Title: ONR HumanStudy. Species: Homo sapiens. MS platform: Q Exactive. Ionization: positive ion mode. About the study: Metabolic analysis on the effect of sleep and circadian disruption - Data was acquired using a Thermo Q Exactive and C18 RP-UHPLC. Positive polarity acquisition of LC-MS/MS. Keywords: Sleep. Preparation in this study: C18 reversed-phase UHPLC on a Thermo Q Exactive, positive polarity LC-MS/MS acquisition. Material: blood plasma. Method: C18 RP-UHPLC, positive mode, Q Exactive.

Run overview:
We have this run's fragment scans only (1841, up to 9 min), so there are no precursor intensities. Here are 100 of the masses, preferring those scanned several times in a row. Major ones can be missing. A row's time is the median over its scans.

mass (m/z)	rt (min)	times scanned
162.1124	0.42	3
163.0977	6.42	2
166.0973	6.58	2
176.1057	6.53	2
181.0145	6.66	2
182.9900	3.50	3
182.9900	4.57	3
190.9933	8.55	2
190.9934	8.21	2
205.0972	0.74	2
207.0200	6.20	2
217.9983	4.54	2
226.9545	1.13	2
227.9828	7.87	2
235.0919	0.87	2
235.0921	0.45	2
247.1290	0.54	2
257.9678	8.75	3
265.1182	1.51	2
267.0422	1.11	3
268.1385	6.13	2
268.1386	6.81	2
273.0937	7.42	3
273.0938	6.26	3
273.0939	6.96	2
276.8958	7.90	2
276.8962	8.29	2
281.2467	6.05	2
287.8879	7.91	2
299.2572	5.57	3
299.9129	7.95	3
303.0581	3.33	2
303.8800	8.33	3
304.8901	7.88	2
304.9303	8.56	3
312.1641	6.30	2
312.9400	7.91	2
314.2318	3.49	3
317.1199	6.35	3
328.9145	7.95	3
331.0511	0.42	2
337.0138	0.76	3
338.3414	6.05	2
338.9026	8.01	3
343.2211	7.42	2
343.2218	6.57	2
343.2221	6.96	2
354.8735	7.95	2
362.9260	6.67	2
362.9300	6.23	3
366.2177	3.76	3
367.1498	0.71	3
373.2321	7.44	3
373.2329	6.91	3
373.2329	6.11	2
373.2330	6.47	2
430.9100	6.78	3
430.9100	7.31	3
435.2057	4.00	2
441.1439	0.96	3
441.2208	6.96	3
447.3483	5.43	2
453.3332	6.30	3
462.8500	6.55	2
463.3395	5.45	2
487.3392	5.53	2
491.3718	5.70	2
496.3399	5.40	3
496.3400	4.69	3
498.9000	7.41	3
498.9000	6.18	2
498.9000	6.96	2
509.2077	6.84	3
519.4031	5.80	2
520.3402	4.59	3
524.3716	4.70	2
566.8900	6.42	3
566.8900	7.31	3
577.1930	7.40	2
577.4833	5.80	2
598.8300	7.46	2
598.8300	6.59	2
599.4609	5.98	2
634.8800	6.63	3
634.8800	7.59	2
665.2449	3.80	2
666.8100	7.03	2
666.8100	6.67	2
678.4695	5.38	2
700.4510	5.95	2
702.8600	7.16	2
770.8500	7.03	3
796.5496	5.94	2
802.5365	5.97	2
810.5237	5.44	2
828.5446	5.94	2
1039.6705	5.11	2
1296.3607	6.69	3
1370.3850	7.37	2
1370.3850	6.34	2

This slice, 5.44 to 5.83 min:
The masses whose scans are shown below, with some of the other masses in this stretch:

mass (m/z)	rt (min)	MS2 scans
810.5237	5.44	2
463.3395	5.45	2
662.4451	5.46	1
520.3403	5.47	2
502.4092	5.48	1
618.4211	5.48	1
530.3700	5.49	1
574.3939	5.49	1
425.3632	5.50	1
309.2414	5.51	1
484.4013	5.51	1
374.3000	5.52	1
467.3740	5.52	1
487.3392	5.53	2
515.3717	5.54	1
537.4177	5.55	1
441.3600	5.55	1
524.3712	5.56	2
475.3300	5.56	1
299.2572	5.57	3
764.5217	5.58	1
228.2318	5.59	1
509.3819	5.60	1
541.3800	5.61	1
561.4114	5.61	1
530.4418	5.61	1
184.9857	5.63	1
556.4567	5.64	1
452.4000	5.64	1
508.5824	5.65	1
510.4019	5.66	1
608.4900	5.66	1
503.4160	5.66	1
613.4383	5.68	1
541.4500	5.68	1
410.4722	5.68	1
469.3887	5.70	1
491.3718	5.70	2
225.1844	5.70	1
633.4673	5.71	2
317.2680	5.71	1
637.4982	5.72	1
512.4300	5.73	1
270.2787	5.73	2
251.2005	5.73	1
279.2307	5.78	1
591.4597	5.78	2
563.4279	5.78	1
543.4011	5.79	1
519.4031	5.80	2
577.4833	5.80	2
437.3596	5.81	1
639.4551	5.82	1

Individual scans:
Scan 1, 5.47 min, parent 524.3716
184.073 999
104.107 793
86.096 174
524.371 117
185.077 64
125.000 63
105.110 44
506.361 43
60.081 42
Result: Level 3: LPC 18:0 | C26H54NO7P | [M+H]+. Branching and the place of the chain on the backbone are not determined.

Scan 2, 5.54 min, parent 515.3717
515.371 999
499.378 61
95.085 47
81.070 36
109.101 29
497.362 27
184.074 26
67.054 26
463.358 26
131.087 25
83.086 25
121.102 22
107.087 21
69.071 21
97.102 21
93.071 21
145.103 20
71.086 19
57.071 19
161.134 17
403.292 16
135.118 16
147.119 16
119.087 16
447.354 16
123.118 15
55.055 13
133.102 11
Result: Neutral losses: H2O to 497.362. Low-mass fragments fit 109.101 C8H13+, 95.085 C7H11+, 83.086 C6H11+, 81.070 C6H9+, 67.054 C5H7+. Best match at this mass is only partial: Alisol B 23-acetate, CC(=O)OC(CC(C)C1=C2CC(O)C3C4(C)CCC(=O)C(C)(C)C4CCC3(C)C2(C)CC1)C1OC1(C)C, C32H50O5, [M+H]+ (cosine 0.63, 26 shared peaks).

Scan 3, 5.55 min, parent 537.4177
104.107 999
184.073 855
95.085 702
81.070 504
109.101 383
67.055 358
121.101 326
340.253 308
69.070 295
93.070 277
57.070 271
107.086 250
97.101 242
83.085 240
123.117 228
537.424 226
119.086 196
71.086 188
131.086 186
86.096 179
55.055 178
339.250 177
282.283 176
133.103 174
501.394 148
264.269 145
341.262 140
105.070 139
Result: Neutral losses: 2 H2O to 501.394. Low-mass fragments fit 109.101 C8H13+, 104.107 C5H14NO+, 95.085 C7H11+, 81.070 C6H9+, 67.055 C5H7+. Commonly read as 104.107 (choline), though other structures fit.

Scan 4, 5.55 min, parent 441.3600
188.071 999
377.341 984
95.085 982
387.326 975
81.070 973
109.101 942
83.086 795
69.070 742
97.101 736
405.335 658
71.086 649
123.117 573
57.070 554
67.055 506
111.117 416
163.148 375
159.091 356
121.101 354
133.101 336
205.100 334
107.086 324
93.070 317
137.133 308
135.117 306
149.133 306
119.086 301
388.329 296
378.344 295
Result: Fragment formulas: 387.326 C26H43O2+, 377.341 C25H45O2+, 95.085 C7H11+, 81.070 C6H9+. Tentative composition C26H49O5+.

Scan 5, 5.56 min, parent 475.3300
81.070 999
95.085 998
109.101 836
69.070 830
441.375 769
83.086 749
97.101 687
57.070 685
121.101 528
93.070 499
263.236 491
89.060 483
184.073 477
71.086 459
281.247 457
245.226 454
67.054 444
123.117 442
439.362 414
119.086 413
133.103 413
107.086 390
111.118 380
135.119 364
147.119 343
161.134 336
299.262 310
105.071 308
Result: Low-mass fragments fit 109.101 C8H13+, 95.085 C7H11+, 83.086 C6H11+, 81.070 C6H9+, 69.070 C5H9+. Ranked ion formulas (unconfirmed): C25H47O8+ 0.10.

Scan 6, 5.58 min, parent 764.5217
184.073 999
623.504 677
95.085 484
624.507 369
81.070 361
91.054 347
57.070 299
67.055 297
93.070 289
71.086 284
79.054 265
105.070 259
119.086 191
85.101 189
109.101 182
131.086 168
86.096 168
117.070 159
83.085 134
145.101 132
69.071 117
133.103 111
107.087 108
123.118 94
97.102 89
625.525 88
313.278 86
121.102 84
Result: Composition C43H75NO8P+; not identified further.

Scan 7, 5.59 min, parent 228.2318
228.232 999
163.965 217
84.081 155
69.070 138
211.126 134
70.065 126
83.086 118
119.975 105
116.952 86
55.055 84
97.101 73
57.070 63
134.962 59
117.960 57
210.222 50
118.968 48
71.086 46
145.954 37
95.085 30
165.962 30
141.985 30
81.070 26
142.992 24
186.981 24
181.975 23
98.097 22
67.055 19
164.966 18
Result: Neutral losses: H2O to 210.222. Assigned product ions: 97.101 C7H13+, 84.081 C5H10N+, 83.086 C6H11+, 70.065 C4H8N+, 69.070 C5H9+, 55.055 C4H7+. Ion C14H30NO+, likely [M+H]+ of C14H29NO; structure open.

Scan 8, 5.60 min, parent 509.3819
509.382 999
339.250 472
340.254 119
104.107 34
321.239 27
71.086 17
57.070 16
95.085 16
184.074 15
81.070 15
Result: Tentative composition C28H54NaO6+.

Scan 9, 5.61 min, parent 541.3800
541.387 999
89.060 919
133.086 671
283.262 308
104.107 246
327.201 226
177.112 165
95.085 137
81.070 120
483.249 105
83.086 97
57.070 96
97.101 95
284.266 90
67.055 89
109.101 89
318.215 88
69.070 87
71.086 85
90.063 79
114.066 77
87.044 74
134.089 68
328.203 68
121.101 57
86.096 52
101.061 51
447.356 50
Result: Low-mass fragments fit 104.107 C5H14NO+, 95.085 C7H11+, 89.060 C4H9O2+, 83.086 C6H11+, 81.070 C6H9+. Commonly read as 104.107 (choline), 89.060 (polyethylene glycol unit), though other structures fit.

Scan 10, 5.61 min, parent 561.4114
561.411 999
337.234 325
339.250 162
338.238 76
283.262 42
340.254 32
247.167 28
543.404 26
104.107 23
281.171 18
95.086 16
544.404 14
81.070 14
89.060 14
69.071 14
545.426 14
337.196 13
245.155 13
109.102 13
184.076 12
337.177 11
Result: Tentative composition C32H58NaO6+. A better scan would help confirm this.

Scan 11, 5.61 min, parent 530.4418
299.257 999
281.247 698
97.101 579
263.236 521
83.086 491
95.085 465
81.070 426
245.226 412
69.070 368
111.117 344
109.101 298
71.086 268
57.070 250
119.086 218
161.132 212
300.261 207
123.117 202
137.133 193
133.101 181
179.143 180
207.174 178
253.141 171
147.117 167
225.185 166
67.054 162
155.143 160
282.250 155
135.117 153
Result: Low-mass fragments fit 97.101 C7H13+, 95.085 C7H11+, 83.086 C6H11+, 81.070 C6H9+, 69.070 C5H9+. Ranked ion formulas (unconfirmed): C30H60NO6+ 0.76.

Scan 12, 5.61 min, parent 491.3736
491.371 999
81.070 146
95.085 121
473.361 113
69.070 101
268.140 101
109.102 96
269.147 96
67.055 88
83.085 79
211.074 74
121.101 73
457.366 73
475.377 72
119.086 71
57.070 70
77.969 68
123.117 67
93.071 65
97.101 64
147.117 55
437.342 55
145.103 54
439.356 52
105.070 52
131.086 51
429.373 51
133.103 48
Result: Assigned ions: 473.361 C30H49O4+, 95.085 C7H11+, 81.070 C6H9+. Composition C30H51O5+; not identified further.

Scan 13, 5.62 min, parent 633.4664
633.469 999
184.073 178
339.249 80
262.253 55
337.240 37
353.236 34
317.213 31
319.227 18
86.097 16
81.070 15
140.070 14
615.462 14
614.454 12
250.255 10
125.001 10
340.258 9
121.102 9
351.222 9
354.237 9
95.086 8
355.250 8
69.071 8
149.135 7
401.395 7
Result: Low-mass fragments fit 86.097 C5H12N+, 81.070 C6H9+.

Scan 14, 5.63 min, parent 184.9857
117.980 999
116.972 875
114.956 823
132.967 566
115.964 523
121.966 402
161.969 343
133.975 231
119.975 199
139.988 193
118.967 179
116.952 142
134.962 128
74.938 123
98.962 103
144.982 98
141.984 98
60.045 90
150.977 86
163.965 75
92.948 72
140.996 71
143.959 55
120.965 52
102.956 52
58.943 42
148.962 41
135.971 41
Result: Reads as inorganic or metal-containing ion.

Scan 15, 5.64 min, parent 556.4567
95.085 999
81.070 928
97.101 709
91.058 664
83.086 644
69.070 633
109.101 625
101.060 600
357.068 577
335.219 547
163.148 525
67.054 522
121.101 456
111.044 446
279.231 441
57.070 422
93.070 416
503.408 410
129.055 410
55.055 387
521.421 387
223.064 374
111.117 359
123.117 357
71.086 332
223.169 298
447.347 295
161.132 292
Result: Neutral losses: H2O + NH3 to 521.421. Ion C32H62NO6+, likely [M+NH4]+ of C32H58O6; structure open.

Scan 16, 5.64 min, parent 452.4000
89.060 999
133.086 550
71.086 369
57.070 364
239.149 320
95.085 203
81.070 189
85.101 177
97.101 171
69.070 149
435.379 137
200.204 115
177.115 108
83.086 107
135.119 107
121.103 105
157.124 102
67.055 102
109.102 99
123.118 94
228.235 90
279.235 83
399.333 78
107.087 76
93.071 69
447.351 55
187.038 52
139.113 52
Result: Low-mass fragments fit 95.085 C7H11+, 89.060 C4H9O2+, 81.070 C6H9+, 71.086 C5H11+, 57.070 C4H9+. Commonly read as 89.060 (polyethylene glycol unit), though other structures fit.

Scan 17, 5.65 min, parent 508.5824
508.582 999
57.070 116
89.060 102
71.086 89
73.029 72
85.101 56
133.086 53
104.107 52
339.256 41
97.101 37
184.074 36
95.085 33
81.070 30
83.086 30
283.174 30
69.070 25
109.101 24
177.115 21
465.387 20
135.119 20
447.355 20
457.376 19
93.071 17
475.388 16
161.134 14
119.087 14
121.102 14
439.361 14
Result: Low-mass fragments fit 89.060 C4H9O2+, 85.101 C6H13+, 73.029 C3H5O2+, 71.086 C5H11+, 57.070 C4H9+. Commonly read as 89.060 (polyethylene glycol unit), though other structures fit.

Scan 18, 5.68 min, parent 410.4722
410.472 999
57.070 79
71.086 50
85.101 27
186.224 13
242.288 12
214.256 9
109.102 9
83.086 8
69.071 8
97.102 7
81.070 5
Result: Assigned ions: 85.101 C6H13+, 83.086 C6H11+, 71.086 C5H11+, 57.070 C4H9+. Composition C28H60N+; not identified further.

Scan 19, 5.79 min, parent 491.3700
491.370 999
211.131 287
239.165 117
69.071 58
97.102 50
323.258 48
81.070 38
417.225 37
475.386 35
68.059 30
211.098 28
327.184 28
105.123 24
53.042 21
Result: Tentative composition C30H51O5+. A better scan would help confirm this.

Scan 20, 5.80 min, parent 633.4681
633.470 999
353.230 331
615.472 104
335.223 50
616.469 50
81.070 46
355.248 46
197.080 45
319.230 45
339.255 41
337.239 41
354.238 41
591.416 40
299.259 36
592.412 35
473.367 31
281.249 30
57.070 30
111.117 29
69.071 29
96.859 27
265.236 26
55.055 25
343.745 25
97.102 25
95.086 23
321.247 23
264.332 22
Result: Tentative composition C36H66NaO7+. A better scan would help confirm this.

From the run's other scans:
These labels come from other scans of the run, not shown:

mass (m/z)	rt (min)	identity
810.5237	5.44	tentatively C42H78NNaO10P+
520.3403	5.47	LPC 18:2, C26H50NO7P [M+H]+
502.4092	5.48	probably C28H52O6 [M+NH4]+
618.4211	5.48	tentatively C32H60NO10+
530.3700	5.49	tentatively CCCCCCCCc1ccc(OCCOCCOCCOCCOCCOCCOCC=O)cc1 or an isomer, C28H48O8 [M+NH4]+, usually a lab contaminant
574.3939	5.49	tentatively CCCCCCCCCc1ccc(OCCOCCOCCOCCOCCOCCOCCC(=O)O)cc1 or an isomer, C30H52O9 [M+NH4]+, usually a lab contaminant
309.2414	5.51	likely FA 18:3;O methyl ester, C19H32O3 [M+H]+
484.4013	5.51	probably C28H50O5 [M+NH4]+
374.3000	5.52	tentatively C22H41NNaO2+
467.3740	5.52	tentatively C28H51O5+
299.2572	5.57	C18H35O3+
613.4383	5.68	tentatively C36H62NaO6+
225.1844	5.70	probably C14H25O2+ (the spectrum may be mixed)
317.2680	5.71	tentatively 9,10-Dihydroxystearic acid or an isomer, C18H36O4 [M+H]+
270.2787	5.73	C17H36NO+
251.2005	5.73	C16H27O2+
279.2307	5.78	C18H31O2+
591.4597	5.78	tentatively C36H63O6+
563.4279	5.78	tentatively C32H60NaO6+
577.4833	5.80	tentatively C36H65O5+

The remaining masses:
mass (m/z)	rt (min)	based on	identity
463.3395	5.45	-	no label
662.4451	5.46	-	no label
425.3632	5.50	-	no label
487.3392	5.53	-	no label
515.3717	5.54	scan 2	no label
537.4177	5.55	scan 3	no label
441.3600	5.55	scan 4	tentatively C26H49O5+
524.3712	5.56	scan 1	LPC 18:0, C26H54NO7P [M+H]+
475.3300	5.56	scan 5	no label
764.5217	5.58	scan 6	C43H75NO8P+
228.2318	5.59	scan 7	probably C14H29NO [M+H]+
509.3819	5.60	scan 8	tentatively C28H54NaO6+
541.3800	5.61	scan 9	no label
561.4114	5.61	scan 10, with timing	probably [M+Na]+ of the molecule that gives 556.4567 (C32H58O6)
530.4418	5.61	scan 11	no label
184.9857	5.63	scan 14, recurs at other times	probably an inorganic or metal-containing ion (perhaps background, or a peak's tail)
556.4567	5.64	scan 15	probably C32H58O6 [M+NH4]+
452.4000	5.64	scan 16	no label
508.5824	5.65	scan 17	no label
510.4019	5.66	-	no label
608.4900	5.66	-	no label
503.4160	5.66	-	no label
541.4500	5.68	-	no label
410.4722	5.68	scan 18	C28H60N+
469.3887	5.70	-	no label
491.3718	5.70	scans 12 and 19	C30H51O5+
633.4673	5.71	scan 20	tentatively C36H66NaO7+
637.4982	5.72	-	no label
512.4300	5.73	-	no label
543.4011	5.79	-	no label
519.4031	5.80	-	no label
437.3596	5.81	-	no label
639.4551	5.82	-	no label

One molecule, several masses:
- At 5.64 min, 2 masses probably come from one molecule, C32H58O6: 556.4567 [M+NH4]+ and 561.4114 [M+Na]+.